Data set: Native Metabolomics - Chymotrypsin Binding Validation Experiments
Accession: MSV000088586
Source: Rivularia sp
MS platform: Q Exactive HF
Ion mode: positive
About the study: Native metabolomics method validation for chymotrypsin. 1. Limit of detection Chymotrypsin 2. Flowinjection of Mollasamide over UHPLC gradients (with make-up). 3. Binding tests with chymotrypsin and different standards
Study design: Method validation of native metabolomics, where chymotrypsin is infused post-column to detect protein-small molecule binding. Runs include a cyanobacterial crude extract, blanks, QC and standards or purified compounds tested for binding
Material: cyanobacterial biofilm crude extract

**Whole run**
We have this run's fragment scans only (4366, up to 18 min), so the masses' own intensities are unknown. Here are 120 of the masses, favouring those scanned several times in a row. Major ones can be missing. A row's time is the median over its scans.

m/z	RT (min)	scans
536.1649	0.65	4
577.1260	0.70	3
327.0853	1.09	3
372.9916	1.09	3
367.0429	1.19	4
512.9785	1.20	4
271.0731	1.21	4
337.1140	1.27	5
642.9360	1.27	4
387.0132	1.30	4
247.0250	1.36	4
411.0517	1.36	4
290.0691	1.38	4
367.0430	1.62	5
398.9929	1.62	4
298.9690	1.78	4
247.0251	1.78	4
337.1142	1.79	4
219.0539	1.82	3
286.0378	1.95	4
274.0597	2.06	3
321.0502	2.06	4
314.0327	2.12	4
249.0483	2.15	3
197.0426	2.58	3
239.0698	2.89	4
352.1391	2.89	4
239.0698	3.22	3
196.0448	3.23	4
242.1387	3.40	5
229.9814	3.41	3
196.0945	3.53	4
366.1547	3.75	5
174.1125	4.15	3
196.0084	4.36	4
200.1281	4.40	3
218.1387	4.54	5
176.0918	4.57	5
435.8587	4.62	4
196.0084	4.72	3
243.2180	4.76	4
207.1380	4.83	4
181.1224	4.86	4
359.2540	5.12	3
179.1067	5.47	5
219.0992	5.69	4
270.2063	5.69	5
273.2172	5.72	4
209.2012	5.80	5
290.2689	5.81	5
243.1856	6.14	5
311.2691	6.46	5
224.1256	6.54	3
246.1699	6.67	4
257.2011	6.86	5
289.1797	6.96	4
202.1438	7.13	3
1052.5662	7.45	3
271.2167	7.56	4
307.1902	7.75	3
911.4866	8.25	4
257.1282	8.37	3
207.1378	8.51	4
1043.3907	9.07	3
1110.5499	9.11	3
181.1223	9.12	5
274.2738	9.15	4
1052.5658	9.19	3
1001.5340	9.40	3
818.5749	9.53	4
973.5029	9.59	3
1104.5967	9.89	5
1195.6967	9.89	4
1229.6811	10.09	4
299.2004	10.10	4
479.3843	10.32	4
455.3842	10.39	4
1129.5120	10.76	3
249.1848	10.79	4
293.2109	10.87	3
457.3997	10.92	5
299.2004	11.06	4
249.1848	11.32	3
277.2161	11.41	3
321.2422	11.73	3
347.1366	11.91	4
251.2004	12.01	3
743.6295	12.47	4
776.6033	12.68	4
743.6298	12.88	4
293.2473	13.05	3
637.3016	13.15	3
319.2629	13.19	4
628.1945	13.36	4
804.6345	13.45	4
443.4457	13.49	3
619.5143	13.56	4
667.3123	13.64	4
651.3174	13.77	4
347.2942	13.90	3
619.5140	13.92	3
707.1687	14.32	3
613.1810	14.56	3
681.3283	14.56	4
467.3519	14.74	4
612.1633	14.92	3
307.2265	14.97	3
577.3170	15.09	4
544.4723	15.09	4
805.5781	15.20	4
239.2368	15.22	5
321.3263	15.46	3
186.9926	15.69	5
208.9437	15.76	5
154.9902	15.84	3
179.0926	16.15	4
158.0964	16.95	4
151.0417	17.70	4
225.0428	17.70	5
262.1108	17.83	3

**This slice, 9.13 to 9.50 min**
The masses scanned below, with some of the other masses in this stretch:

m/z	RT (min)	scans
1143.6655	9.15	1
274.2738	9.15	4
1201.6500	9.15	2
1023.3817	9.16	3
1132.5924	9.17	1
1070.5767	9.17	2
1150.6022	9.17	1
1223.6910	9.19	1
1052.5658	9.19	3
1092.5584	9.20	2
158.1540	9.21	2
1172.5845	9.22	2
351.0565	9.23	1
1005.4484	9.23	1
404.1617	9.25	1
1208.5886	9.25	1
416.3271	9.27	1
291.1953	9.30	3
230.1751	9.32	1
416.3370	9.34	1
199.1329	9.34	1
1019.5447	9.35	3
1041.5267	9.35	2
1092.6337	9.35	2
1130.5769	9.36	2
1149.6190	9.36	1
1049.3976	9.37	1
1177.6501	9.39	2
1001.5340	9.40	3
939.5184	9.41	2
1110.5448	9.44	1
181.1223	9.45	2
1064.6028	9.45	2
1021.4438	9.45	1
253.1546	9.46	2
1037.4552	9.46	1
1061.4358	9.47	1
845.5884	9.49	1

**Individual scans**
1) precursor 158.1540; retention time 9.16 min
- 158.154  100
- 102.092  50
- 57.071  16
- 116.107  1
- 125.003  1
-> Likely formula C9H19NO ([M+H]+, ion C9H20NO+). Estimated probability 0.98.
Peak formulas, by exact mass:
- 57.071 = C4H9+
- 102.092 = C5H12NO+ (C4H8 lost)
- 158.154 = precursor

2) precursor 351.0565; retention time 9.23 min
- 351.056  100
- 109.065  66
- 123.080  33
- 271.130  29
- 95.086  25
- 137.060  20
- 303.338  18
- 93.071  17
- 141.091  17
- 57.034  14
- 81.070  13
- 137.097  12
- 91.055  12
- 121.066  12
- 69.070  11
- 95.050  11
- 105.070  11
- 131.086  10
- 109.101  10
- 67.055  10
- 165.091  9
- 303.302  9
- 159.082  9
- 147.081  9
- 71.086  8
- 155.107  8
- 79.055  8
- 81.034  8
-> By mass alone: 137.097 C9H13O+, 131.086 C10H11+, 121.066 C8H9O+, 109.101 C8H13+, 109.065 C7H9O+, 105.070 C8H9+, 95.086 C7H11+, 93.071 C7H9+, 91.055 C7H7+, 81.070 C6H9+, 81.034 C5H5O+, 79.055 C6H7+, 71.086 C5H11+, 69.070 C5H9+. Possible markers: 91.055 (benzyl or tropylium).

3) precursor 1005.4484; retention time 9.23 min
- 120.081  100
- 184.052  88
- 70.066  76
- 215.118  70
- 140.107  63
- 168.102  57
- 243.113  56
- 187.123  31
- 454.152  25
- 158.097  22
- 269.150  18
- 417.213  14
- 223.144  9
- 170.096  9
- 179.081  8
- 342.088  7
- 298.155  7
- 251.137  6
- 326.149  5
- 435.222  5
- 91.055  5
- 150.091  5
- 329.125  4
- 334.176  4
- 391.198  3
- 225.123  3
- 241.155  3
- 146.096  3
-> By mass alone: 158.097 C11H12N+, 140.107 C8H14NO+, 120.081 C8H10N+, 70.066 C4H8N+. Possible markers: 120.081 (phenylalanine immonium), 70.066 (proline immonium).

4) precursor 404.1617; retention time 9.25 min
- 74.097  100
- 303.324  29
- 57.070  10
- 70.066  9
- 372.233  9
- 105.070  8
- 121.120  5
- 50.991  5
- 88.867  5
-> Ranked ion formulas (unconfirmed): C21H27NO5P+, score 0.59. The first would be C21H26NO5P as [M+H]+. Assuming C21H27NO5P+: peaks explained: 105.070 C8H9+, 74.097 C4H12N+, 70.066 C4H8N+, 57.070 C4H9+.

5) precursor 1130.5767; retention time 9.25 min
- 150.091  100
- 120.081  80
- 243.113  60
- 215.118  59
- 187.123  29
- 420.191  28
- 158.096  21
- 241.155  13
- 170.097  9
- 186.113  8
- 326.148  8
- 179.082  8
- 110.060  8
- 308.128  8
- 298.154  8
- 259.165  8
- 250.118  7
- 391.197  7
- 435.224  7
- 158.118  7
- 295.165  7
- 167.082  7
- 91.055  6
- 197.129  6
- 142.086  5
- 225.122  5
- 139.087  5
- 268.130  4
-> By mass alone: 170.097 C12H12N+, 167.082 C8H11N2O2+, 158.118 C8H16NO2+, 158.096 C11H12N+, 150.091 C9H12NO+, 120.081 C8H10N+, 110.060 C6H8NO+, 91.055 C7H7+. Possible markers: 120.081 (phenylalanine immonium).

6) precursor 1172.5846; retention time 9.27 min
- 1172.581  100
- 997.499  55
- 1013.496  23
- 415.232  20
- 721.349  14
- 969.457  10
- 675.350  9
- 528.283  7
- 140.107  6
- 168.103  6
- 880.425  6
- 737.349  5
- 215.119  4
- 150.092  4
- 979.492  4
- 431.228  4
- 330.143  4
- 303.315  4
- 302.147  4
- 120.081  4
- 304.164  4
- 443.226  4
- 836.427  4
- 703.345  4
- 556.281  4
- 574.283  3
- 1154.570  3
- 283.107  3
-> By mass alone: 168.103 C9H14NO2+, 150.092 C9H12NO+, 140.107 C8H14NO+, 120.081 C8H10N+.

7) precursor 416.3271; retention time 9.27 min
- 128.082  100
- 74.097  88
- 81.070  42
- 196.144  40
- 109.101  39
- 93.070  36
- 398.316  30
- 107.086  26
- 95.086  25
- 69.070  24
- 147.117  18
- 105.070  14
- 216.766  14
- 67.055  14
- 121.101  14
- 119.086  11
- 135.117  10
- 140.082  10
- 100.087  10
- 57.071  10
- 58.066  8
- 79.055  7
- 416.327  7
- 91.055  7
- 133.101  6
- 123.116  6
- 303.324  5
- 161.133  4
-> C25H42N3O2+ fits the precursor's mass; [M+H]+ of C25H41N3O2. Structure not assigned.
Peak formulas, by exact mass:
- 57.071 = C4H9+
- 58.066 = C3H8N+
- 67.055 = C5H7+
- 69.070 = C5H9+
- 74.097 = C4H12N+
- 79.055 = C6H7+
- 81.070 = C6H9+
- 91.055 = C7H7+
- 93.070 = C7H9+
- 95.086 = C7H11+
- 100.087 = C4H10N3+
- 105.070 = C8H9+
- 107.086 = C8H11+
- 109.101 = C8H13+
- 119.086 = C9H11+
- 121.101 = C9H13+
- 123.116 = C9H15+
- 128.082 = C5H10N3O+
- 133.101 = C10H13+
- 135.117 = C10H15+
- 140.082 = C6H10N3O+
- 147.117 = C11H15+
- 161.133 = C12H17+
- 196.144 = C10H18N3O+
- 416.327 = precursor

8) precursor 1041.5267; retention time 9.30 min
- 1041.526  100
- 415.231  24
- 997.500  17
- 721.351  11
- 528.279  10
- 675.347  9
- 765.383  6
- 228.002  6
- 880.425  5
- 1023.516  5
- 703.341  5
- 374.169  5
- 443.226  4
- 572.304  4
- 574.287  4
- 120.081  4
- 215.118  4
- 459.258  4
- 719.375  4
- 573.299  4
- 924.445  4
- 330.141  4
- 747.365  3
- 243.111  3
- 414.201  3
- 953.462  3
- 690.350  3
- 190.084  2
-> By mass alone: 120.081 C8H10N+. Possible markers: 120.081 (phenylalanine immonium).

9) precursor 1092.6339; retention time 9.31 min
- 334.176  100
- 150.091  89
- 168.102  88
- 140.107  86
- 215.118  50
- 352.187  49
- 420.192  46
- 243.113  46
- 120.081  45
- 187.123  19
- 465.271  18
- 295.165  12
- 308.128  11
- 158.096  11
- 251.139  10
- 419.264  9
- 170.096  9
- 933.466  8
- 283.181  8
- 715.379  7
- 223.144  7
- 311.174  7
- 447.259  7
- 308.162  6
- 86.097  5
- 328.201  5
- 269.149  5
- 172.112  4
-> By mass alone: 170.096 C12H12N+, 158.096 C11H12N+, 150.091 C9H12NO+, 140.107 C8H14NO+, 120.081 C8H10N+, 86.097 C5H12N+. Possible markers: 120.081 (phenylalanine immonium).

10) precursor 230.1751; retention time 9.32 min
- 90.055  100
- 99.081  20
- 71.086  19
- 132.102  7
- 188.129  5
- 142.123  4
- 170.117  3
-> Likely formula C12H23NO3 ([M+H]+, ion C12H24NO3+). Estimated probability 0.94. Class: Carboxylic acids and derivatives.
Chance of each structure for C12H23NO3 [M+H]+:
- propan-2-yl (2S)-2-(hexanoylamino)propanoate, CCCCCC(=O)NC(C)C(=O)OC(C)C: 11%
- Ala-C9:0, CCCCCCCCC(=O)NC(C)C(=O)O (in silico): 3%
- none of these: 86%
Peak formulas, by exact mass:
- 71.086 = C5H11+
- 90.055 = C3H8NO2+
- 99.081 = C6H11O+
- 132.102 = C6H14NO2+ (C6H10O lost)
- 188.129 = C9H18NO3+ (C3H6 lost)

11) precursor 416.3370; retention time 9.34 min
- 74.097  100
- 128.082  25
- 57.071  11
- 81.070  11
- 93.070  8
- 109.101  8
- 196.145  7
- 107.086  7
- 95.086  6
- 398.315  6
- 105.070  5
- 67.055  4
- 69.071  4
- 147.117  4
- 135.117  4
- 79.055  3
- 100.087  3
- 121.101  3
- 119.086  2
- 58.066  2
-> Best ion formula, uncertain: C23H46NO5+. This spectrum alone may not be enough to confirm it. Estimated probability 0.52.
Peak formulas, by exact mass:
- 57.071 = C4H9+
- 67.055 = C5H7+
- 69.071 = C5H9+
- 74.097 = C4H12N+
- 81.070 = C6H9+
- 93.070 = C7H9+
- 95.086 = C7H11+
- 105.070 = C8H9+
- 107.086 = C8H11+
- 109.101 = C8H13+

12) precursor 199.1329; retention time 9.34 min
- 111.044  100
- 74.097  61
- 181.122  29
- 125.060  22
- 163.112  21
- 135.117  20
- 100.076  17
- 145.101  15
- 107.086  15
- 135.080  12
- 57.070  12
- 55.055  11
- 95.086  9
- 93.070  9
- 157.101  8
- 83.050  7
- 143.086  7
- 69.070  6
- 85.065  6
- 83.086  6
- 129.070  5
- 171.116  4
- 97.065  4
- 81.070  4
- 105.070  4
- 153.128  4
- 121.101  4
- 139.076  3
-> Likely formula C11H18O3 ([M+H]+, ion C11H19O3+). Estimated probability 0.95.
Peak formulas, by exact mass:
- 55.055 = C4H7+
- 57.070 = C4H9+
- 69.070 = C5H9+
- 81.070 = C6H9+
- 83.050 = C5H7O+
- 83.086 = C6H11+
- 85.065 = C5H9O+
- 93.070 = C7H9+
- 95.086 = C7H11+
- 97.065 = C6H9O+
- 105.070 = C8H9+
- 107.086 = C8H11+ (C3H8O3 lost)
- 111.044 = C6H7O2+ (C5H12O lost)
- 125.060 = C7H9O2+ (C4H10O lost)
- 129.070 = C10H9+
- 135.080 = C9H11O+
- 135.117 = C10H15+ (CH2O2 + H2O lost)
- 145.101 = C11H13+ (3 H2O lost)
- 163.112 = C11H15O+ (2 H2O lost)
- 181.122 = C11H17O2+ (H2O lost)

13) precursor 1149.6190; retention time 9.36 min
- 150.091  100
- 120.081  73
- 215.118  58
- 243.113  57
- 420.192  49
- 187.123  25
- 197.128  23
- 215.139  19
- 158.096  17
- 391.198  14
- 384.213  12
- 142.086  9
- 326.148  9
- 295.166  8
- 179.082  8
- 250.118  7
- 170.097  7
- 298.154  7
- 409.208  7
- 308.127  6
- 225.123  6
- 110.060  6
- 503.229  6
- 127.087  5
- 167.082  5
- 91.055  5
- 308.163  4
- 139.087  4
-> By mass alone: 170.097 C12H12N+, 158.096 C11H12N+, 150.091 C9H12NO+, 142.086 C7H12NO2+, 120.081 C8H10N+, 110.060 C6H8NO+. Possible markers: 120.081 (phenylalanine immonium).

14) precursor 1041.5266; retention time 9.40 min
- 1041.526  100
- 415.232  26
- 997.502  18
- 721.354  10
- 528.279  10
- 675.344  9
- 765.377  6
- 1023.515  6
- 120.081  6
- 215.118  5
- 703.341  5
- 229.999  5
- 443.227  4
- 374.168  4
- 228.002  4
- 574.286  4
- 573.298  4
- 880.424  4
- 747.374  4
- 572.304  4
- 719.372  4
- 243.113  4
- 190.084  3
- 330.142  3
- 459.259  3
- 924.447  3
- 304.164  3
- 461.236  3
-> By mass alone: 120.081 C8H10N+. Possible markers: 120.081 (phenylalanine immonium).

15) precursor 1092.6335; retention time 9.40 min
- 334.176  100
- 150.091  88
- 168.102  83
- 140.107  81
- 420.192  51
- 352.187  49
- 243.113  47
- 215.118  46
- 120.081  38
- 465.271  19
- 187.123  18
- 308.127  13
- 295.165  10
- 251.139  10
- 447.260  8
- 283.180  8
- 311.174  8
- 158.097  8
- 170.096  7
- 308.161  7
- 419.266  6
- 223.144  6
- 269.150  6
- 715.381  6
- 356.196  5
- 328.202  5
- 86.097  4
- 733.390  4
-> By mass alone: 170.096 C12H12N+, 158.097 C11H12N+, 150.091 C9H12NO+, 140.107 C8H14NO+, 120.081 C8H10N+. Possible markers: 120.081 (phenylalanine immonium).

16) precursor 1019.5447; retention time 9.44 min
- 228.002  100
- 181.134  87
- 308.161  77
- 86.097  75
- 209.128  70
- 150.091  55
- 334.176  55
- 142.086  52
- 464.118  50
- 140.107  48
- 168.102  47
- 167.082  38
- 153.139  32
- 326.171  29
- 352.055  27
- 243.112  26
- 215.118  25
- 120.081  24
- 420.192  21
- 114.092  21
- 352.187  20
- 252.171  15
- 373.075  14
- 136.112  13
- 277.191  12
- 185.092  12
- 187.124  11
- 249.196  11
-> By mass alone: 167.082 C8H11N2O2+, 153.139 C9H17N2+, 150.091 C9H12NO+, 142.086 C7H12NO2+, 140.107 C8H14NO+, 136.112 C9H14N+, 120.081 C8H10N+, 114.092 C6H12NO+, 86.097 C5H12N+. Possible markers: 120.081 (phenylalanine immonium), 86.097 (leucine or isoleucine immonium).

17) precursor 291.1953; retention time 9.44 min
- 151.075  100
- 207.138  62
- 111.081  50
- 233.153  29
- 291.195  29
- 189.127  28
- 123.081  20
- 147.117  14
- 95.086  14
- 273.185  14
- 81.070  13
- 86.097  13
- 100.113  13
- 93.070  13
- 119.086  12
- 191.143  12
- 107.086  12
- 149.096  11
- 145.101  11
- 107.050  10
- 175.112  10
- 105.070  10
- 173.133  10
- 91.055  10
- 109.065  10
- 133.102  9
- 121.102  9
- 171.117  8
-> Precursor loses H2O to 273.185. By mass alone: 173.133 C13H17+, 171.117 C13H15+, 149.096 C10H13O+, 145.101 C11H13+, 133.102 C10H13+, 123.081 C8H11O+, 121.102 C9H13+, 119.086 C9H11+, 111.081 C7H11O+, 109.065 C7H9O+, 107.086 C8H11+, 107.050 C7H7O+, 105.070 C8H9+, 100.113 C6H14N+, 95.086 C7H11+, 93.070 C7H9+, 91.055 C7H7+, 86.097 C5H12N+, 81.070 C6H9+.

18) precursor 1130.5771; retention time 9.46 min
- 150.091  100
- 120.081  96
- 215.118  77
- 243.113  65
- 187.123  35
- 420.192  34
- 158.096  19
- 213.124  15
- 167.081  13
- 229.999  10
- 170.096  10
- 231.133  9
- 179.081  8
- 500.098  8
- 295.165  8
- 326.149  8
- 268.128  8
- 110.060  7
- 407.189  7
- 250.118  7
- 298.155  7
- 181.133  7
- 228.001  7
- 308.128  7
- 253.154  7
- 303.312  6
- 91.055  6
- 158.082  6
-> By mass alone: 158.082 C7H12NO3+, 150.091 C9H12NO+, 120.081 C8H10N+, 110.060 C6H8NO+, 91.055 C7H7+. Possible markers: 120.081 (phenylalanine immonium).

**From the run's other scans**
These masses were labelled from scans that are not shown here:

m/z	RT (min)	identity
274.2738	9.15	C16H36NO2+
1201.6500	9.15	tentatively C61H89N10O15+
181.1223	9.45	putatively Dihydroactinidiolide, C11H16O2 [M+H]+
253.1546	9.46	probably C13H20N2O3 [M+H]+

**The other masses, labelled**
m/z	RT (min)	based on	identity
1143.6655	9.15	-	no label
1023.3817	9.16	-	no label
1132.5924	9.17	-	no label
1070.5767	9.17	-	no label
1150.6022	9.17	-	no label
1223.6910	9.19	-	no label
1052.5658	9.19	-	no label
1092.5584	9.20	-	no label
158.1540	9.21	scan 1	probably C9H19NO [M+H]+
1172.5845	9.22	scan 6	no label
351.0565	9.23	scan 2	no label
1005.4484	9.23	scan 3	no label
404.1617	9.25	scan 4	no label
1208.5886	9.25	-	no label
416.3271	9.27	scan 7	probably C25H41N3O2 [M+H]+
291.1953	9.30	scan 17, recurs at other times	no label (perhaps background, or a peak's tail)
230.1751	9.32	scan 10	probably C12H23NO3 [M+H]+
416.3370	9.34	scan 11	tentatively C23H46NO5+
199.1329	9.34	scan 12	probably C11H18O3 [M+H]+
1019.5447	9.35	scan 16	no label
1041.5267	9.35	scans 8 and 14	no label
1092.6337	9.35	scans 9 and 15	no label
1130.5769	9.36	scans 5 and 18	no label
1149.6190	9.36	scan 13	no label
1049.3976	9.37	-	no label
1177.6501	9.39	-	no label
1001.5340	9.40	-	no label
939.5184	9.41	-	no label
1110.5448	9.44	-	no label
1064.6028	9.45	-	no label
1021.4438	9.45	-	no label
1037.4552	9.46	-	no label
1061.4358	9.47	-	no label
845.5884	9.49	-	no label